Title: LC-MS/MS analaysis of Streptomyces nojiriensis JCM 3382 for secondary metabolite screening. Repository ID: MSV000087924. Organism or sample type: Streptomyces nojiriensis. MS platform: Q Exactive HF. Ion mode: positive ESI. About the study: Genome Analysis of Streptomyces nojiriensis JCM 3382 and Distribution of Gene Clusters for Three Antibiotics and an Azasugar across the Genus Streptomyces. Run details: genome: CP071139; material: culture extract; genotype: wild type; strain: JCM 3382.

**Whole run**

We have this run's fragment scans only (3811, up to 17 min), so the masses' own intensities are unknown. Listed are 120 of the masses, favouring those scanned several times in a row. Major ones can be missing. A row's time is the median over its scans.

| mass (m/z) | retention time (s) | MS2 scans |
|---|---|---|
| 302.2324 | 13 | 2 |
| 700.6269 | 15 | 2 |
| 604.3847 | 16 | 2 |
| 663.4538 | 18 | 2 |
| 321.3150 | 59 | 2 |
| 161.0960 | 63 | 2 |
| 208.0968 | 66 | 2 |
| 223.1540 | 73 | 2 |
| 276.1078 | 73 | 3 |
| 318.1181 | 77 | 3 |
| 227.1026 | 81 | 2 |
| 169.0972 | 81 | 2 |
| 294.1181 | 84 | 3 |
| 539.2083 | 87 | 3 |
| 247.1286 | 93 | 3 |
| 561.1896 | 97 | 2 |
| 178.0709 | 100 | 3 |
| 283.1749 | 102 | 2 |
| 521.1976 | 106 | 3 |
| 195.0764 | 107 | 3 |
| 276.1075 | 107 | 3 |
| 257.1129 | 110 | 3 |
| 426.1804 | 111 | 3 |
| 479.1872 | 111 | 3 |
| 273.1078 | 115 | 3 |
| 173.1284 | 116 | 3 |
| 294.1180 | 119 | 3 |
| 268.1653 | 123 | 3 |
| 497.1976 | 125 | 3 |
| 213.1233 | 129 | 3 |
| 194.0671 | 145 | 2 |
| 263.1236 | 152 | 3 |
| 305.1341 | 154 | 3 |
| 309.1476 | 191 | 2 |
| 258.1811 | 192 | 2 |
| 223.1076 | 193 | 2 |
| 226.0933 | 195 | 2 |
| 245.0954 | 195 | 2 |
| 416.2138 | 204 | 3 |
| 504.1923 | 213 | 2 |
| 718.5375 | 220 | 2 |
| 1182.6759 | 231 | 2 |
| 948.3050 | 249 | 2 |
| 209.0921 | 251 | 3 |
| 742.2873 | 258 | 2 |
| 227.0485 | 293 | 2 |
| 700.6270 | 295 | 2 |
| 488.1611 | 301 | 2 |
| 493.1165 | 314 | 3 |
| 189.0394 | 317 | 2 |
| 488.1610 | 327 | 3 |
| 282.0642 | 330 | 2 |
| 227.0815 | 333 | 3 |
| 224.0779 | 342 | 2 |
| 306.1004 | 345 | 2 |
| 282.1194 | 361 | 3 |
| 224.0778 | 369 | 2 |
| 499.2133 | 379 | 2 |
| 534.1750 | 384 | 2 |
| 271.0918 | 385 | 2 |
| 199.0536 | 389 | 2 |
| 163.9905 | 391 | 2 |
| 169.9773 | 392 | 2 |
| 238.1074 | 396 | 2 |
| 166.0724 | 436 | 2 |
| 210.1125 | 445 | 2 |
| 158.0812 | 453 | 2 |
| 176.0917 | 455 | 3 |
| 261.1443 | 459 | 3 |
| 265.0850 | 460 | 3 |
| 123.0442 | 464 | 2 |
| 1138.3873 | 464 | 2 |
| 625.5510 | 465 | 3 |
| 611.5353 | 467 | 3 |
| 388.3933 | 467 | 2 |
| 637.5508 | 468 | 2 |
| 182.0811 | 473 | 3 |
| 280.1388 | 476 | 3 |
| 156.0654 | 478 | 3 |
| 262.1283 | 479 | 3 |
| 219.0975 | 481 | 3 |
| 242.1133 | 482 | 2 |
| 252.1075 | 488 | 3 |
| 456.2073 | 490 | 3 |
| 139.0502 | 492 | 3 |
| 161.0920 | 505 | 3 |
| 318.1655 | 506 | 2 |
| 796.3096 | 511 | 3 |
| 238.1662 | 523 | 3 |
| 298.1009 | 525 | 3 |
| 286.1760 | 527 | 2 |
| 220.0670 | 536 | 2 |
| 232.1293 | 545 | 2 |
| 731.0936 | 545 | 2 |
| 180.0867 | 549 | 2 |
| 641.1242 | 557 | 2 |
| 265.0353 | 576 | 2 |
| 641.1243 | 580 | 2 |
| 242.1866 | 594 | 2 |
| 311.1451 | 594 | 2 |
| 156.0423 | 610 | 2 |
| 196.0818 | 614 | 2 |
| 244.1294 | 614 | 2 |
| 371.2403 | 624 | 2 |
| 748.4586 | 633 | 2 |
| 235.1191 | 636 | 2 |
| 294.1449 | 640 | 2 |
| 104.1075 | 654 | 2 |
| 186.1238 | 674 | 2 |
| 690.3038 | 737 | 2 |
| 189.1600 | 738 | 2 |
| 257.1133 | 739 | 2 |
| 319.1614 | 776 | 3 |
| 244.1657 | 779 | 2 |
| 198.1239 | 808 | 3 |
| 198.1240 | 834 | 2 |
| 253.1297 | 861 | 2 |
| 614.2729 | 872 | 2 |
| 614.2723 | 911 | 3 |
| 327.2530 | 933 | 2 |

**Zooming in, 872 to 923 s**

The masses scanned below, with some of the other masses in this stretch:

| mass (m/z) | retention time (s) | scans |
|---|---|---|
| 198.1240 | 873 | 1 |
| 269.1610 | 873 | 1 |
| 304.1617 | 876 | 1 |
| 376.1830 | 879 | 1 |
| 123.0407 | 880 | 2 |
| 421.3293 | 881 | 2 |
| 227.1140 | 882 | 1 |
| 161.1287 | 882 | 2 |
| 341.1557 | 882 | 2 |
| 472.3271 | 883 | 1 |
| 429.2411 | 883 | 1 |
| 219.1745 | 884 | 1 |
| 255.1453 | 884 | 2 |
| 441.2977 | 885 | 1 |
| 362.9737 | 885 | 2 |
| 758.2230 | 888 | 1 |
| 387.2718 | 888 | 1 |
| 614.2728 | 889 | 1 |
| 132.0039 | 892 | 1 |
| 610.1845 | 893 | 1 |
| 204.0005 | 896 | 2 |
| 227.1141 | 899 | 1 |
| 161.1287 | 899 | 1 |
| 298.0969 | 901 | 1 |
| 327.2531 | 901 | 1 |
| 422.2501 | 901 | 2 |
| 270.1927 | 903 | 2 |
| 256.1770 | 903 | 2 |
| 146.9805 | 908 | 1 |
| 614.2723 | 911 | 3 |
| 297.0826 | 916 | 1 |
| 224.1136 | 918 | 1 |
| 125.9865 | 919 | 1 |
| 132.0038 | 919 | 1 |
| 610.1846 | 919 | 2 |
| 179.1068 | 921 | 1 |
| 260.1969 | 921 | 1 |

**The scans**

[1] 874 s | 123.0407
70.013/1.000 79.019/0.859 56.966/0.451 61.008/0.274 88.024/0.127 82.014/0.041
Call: Reads as magnesium adduct ion (MgC4H7N2O+).

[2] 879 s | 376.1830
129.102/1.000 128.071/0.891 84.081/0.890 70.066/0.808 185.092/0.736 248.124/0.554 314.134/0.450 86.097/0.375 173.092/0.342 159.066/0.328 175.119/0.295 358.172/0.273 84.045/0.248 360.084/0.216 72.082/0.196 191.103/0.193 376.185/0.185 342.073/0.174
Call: C14H26N5O7+; most likely C14H25N5O7 as [M+H]+. No structure assigned.
Annotated peaks:
- m/z 376.185 C14H26N5O7+ precursor
- m/z 248.124 C9H18N3O5+
- m/z 191.103 C7H15N2O4+
- m/z 185.092 C8H13N2O3+
- m/z 175.119 C6H15N4O2+
- m/z 173.092 C7H13N2O3+
- m/z 159.066 C7H11O4+
- m/z 129.102 C6H13N2O+
- m/z 128.071 C6H10NO2+
- m/z 86.097 C5H12N+
- m/z 84.081 C5H10N+
- m/z 84.045 C4H6NO+
- m/z 72.082 C4H10N+
- m/z 70.066 C4H8N+

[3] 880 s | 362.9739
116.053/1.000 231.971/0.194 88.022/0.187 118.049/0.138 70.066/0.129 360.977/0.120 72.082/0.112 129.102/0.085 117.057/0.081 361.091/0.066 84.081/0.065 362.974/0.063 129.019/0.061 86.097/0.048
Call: Small ions: 129.102 C6H13N2O+, 129.019 C5H5O4+, 84.081 C5H10N+. No formula scored well. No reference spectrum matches.

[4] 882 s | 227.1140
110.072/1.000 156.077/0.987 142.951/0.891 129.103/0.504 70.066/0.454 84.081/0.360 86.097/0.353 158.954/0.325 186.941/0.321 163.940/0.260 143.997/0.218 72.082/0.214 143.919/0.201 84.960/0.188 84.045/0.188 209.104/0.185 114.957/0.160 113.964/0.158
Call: C9H15N4O3+; most likely C9H14N4O3 as [M+H]+. No structure assigned.
Annotated peaks:
- m/z 209.104 C9H13N4O2+ (H2O lost)
- m/z 156.077 C6H10N3O2+ (C3H5NO lost)
- m/z 129.103 C6H13N2O+ (C3H2N2O2 lost)
- m/z 110.072 C5H8N3+
- m/z 86.097 C5H12N+
- m/z 84.081 C5H10N+
- m/z 84.045 C4H6NO+
- m/z 72.082 C4H10N+
- m/z 70.066 C4H8N+

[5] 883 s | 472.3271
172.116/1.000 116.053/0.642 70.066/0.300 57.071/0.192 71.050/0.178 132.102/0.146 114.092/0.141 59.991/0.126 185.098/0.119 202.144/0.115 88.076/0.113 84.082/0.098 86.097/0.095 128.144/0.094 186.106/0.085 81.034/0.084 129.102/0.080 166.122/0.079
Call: Small ions: 132.102 C6H14NO2+, 129.102 C6H13N2O+, 128.144 C8H18N+, 114.092 C6H12NO+, 88.076 C4H10NO+, 86.097 C5H12N+. No formula scored well. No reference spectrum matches.

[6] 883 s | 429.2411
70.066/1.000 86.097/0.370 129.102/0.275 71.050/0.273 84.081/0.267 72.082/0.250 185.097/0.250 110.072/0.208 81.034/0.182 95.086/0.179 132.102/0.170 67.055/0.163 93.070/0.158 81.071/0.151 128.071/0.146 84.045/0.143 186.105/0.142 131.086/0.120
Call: Small ions: 131.086 C10H11+, 129.102 C6H13N2O+, 128.071 C6H10NO2+, 110.072 C5H8N3+, 95.086 C7H11+, 93.070 C7H9+, 86.097 C5H12N+, 84.081 C5H10N+, 81.034 C5H5O+. Possible markers: 110.072 (histidine immonium), 86.097 (leucine or isoleucine immonium), 84.081 (lysine or pipecolate immonium). No formula scored well. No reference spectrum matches.

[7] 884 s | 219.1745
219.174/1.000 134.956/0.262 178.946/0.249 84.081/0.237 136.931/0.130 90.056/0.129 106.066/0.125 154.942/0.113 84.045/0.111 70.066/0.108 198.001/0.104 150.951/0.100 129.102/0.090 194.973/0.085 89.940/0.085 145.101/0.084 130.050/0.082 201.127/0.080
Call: Small ions: 145.101 C11H13+. No formula scored well. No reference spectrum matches.

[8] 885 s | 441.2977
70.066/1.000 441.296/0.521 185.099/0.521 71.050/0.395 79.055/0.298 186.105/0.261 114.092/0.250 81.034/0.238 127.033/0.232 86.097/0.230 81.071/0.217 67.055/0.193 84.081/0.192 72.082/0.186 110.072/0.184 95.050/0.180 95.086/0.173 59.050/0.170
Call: Small ions: 114.092 C6H12NO+, 110.072 C5H8N3+, 95.086 C7H11+, 95.050 C6H7O+, 86.097 C5H12N+, 84.081 C5H10N+, 81.071 C6H9+, 81.034 C5H5O+, 79.055 C6H7+. Possible markers: 110.072 (histidine immonium), 86.097 (leucine or isoleucine immonium), 84.081 (lysine or pipecolate immonium). No formula scored well. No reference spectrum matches.

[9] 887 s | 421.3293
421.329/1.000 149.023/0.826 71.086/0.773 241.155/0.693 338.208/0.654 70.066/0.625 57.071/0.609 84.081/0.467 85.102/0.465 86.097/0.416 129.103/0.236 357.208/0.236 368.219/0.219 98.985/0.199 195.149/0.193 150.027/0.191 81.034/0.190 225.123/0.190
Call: Small ions: 149.023 C8H5O3+, 129.103 C6H13N2O+, 86.097 C5H12N+, 85.102 C6H13+, 84.081 C5H10N+, 81.034 C5H5O+. Possible markers: 149.023 (phthalate), 86.097 (leucine or isoleucine immonium), 84.081 (lysine or pipecolate immonium). No formula scored well. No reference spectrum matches.

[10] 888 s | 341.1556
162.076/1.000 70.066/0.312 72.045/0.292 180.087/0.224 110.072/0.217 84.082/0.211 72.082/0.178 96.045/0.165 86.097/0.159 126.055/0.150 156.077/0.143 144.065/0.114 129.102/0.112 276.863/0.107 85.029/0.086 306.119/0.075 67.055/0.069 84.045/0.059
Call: C12H25N2O9+; most likely C12H24N2O9 as [M+H]+. No structure assigned.
Annotated peaks:
- m/z 306.119 C12H20NO8+ (H2O + NH3 lost)
- m/z 180.087 C6H14NO5+
- m/z 162.076 C6H12NO4+
- m/z 144.065 C6H10NO3+
- m/z 129.102 C6H13N2O+
- m/z 126.055 C6H8NO2+
- m/z 96.045 C5H6NO+
- m/z 86.097 C5H12N+
- m/z 85.029 C4H5O2+
- m/z 84.082 C5H10N+
- m/z 84.045 C4H6NO+
- m/z 72.082 C4H10N+
- m/z 72.045 C3H6NO+
- m/z 70.066 C4H8N+
- m/z 67.055 C5H7+

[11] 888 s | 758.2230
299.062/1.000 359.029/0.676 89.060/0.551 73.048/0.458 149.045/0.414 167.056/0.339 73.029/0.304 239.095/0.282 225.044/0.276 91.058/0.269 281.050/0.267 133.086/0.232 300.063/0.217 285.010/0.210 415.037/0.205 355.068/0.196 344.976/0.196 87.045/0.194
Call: Small ions: 149.045 C5H9O5+, 133.086 C6H13O3+, 89.060 C4H9O2+, 87.045 C4H7O2+. Possible markers: 133.086 (polyethylene glycol unit), 89.060 (polyethylene glycol unit). No formula scored well. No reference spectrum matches.

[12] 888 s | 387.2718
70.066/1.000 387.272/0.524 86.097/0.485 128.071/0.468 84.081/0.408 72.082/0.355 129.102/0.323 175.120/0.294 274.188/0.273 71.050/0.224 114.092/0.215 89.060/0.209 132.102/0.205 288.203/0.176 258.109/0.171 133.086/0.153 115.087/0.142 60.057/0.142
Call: C17H35N6O4+; most likely C17H34N6O4 as [M+H]+. No structure assigned.
Candidates for C17H34N6O4 [M+H]+, with the chance of each:
- isoleucylvalylarginine, CCC(C)C(N)C(=O)NC(C(=O)NC(CCCN=C(N)N)C(=O)O)C(C)C (0.31)
- valylleucylarginine, CC(C)CC(NC(=O)C(N)C(C)C)C(=O)NC(CCCN=C(N)N)C(=O)O (0.09)
- Val-Arg-Ile, CCC(C)C(NC(=O)C(CCCN=C(N)N)NC(=O)C(N)C(C)C)C(=O)O (0.08)
- VIR, CCC(C)C(NC(=O)C(N)C(C)C)C(=O)NC(CCCN=C(N)N)C(=O)O (0.06)
- Ile-Arg-Val, CCC(C)C(N)C(=O)NC(CCCN=C(N)N)C(=O)NC(C(=O)O)C(C)C (0.03)
- none of these (0.43)
Annotated peaks:
- m/z 387.272 C17H35N6O4+ precursor
- m/z 274.188 C11H24N5O3+
- m/z 175.120 C6H15N4O2+
- m/z 132.102 C6H14NO2+
- m/z 129.102 C6H13N2O+
- m/z 128.071 C6H10NO2+
- m/z 115.087 C5H11N2O+
- m/z 114.092 C6H12NO+
- m/z 86.097 C5H12N+
- m/z 84.081 C5H10N+
- m/z 72.082 C4H10N+
- m/z 71.050 C4H7O+
- m/z 70.066 C4H8N+

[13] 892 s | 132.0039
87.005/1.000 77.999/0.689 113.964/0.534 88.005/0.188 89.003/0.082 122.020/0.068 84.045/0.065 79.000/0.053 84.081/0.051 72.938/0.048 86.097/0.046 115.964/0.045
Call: No formula scored well. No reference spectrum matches.

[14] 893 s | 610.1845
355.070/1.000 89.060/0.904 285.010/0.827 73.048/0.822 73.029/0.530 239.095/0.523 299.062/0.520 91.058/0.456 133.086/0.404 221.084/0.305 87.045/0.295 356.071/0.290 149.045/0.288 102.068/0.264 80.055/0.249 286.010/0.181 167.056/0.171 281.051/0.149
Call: Small ions: 149.045 C5H9O5+, 133.086 C6H13O3+, 89.060 C4H9O2+, 87.045 C4H7O2+. Possible markers: 133.086 (polyethylene glycol unit), 89.060 (polyethylene glycol unit). No formula scored well. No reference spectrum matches.

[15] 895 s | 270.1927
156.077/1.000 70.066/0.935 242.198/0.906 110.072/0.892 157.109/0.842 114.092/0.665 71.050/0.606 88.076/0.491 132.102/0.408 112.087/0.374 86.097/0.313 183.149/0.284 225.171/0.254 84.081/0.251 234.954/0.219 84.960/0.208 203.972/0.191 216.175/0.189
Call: Neutral losses: CO to 242.198, CH3NO to 225.171. Small ions: 157.109 C6H13N4O+, 156.077 C6H10N3O2+, 112.087 C5H10N3+, 110.072 C5H8N3+, 86.097 C5H12N+, 84.081 C5H10N+. Possible markers: 110.072 (histidine immonium), 86.097 (leucine or isoleucine immonium), 84.081 (lysine or pipecolate immonium). No formula scored well. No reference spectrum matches.

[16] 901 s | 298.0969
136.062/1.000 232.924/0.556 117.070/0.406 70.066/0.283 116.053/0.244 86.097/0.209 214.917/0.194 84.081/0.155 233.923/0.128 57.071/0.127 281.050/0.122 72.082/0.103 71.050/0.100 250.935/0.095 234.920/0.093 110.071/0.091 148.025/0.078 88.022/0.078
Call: [M+H]+ of C11H15N5O3S; a weak lead is 5'-methylthioadenosine, CSCC1OC(n2cnc3c(N)ncnc32)C(O)C1O or something close to it.
Candidates for C11H15N5O3S [M+H]+, with the chance of each:
- 5'-methylthioadenosine, CSCC1OC(n2cnc3c(N)ncnc32)C(O)C1O (0.35)
- none of these (0.65)
Annotated peaks:
- m/z 136.062 C5H6N5+
- m/z 116.053 C5H10NS+
- m/z 110.071 C5H8N3+
- m/z 88.022 C3H6NS+
- m/z 86.097 C5H12N+
- m/z 84.081 C5H10N+
- m/z 72.082 C4H10N+
- m/z 71.050 C4H7O+
- m/z 70.066 C4H8N+
- m/z 57.071 C4H9+

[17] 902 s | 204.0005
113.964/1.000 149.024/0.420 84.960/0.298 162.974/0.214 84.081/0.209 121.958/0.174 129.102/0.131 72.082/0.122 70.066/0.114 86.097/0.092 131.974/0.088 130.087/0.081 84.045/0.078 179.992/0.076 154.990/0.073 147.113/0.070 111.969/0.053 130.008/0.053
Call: No formula scored well. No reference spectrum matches.

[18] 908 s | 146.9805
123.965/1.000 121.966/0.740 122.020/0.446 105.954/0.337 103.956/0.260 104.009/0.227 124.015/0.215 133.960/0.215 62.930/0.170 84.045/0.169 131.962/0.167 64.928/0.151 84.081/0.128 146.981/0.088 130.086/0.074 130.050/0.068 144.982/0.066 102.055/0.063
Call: No formula scored well. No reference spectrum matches.

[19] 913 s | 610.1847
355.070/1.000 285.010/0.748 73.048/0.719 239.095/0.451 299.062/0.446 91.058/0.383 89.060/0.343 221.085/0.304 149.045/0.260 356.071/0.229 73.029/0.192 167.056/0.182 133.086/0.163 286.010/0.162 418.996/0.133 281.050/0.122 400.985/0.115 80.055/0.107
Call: Small ions: 149.045 C5H9O5+, 133.086 C6H13O3+, 89.060 C4H9O2+. Possible markers: 133.086 (polyethylene glycol unit), 89.060 (polyethylene glycol unit). No formula scored well. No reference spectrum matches.

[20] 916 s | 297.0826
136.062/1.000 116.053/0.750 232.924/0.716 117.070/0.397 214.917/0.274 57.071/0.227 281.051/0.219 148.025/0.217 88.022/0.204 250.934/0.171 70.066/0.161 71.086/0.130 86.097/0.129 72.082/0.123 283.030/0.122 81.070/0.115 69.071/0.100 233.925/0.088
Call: Small ions: 136.062 C5H6N5+, 86.097 C5H12N+, 81.070 C6H9+. Possible markers: 136.062 (protonated adenine). No formula scored well. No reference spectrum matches.

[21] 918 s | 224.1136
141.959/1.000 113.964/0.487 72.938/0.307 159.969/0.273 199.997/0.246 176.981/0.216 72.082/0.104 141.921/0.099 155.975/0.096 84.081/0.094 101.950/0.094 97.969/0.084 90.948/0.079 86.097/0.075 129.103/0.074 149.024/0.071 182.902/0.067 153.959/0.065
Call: Small ions: 129.103 C6H13N2O+, 86.097 C5H12N+, 84.081 C5H10N+. No formula scored well. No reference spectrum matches.

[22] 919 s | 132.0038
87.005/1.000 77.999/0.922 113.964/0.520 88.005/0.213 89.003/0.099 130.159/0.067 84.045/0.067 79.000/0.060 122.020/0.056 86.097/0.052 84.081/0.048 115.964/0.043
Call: No formula scored well. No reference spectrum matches.

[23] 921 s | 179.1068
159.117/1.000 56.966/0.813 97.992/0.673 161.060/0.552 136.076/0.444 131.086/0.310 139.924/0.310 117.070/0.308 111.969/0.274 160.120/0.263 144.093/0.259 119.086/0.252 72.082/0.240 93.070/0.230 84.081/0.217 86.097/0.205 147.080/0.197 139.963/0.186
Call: Neutral losses: CH4O to 147.080, C2H4O2 to 119.086. Small ions: 136.076 C8H10NO+, 131.086 C10H11+, 119.086 C9H11+, 117.070 C9H9+, 93.070 C7H9+, 86.097 C5H12N+, 84.081 C5H10N+. Possible markers: 136.076 (tyrosine immonium), 86.097 (leucine or isoleucine immonium), 84.081 (lysine or pipecolate immonium). No formula scored well. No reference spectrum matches.

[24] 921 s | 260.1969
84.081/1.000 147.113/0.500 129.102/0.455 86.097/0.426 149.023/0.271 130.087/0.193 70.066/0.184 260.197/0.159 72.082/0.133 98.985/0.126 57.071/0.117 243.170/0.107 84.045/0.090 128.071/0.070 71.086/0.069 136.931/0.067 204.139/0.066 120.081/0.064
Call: [M+H]+ of C12H25N3O3; a weak lead is Lysyl-Isoleucine, CCC(C)C(NC(=O)C(N)CCCCN)C(=O)O or something close to it. Likely class: Carboxylic acids and derivatives.
Candidates for C12H25N3O3 [M+H]+, with the chance of each:
- Lysyl-Isoleucine, CCC(C)C(NC(=O)C(N)CCCCN)C(=O)O (0.05)
- H-Lys-Leu-OH, CC(C)CC(NC(=O)C(N)CCCCN)C(=O)O (0.04)
- leucyllysine, CC(C)CC(N)C(=O)NC(CCCCN)C(=O)O (0.03)
- none of these (0.88)
Annotated peaks:
- m/z 260.197 C12H26N3O3+ precursor
- m/z 243.170 C12H23N2O3+ (NH3 lost)
- m/z 147.113 C6H15N2O2+
- m/z 130.087 C6H12NO2+
- m/z 129.102 C6H13N2O+
- m/z 128.071 C6H10NO2+
- m/z 120.081 C8H10N+
- m/z 86.097 C5H12N+
- m/z 84.081 C5H10N+
- m/z 84.045 C4H6NO+
- m/z 72.082 C4H10N+
- m/z 71.086 C5H11+
- m/z 70.066 C4H8N+
- m/z 57.071 C4H9+

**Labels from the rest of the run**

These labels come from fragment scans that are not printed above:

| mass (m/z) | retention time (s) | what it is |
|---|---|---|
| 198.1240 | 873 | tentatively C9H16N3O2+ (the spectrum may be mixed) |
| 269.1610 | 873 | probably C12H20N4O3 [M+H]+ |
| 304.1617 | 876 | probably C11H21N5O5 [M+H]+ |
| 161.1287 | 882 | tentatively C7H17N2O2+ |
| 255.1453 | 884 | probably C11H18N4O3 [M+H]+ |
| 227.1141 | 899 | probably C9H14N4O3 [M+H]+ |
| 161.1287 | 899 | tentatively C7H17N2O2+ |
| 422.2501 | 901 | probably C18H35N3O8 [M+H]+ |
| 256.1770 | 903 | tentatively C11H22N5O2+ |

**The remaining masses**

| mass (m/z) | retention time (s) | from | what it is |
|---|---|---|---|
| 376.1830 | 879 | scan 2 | probably C14H25N5O7 [M+H]+ |
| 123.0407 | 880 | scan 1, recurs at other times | probably a magnesium adduct ion (perhaps background, or a peak's tail) |
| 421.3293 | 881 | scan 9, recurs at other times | not assigned (perhaps background, or a peak's tail) |
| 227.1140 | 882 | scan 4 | probably C9H14N4O3 [M+H]+ |
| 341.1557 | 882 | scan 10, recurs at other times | probably C12H24N2O9 [M+H]+ (perhaps background, or a peak's tail) |
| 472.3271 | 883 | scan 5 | not assigned |
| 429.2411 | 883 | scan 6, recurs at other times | not assigned (perhaps background, or a peak's tail) |
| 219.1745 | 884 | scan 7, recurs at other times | not assigned (perhaps background, or a peak's tail) |
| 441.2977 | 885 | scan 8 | not assigned |
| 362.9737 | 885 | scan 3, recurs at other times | not assigned (perhaps background, or a peak's tail) |
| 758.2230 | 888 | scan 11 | not assigned |
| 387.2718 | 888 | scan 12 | probably C17H34N6O4 [M+H]+ |
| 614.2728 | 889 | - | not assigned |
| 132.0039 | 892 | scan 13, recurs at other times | not assigned (perhaps background, or a peak's tail) |
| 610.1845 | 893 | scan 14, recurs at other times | not assigned (perhaps background, or a peak's tail) |
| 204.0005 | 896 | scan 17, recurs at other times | not assigned (perhaps background, or a peak's tail) |
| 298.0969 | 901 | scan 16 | tentatively 5'-methylthioadenosine or an isomer, C11H15N5O3S [M+H]+ |
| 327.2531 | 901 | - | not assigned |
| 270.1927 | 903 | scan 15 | not assigned |
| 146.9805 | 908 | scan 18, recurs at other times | not assigned (perhaps background, or a peak's tail) |
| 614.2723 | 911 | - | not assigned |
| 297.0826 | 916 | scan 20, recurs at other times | not assigned (perhaps background, or a peak's tail) |
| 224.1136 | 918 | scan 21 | not assigned |
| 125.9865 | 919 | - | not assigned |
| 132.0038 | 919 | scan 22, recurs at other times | not assigned (perhaps background, or a peak's tail) |
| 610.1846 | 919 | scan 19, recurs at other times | not assigned (perhaps background, or a peak's tail) |
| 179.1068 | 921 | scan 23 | not assigned |
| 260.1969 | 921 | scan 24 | tentatively Lysyl-Isoleucine or an isomer, C12H25N3O3 [M+H]+ |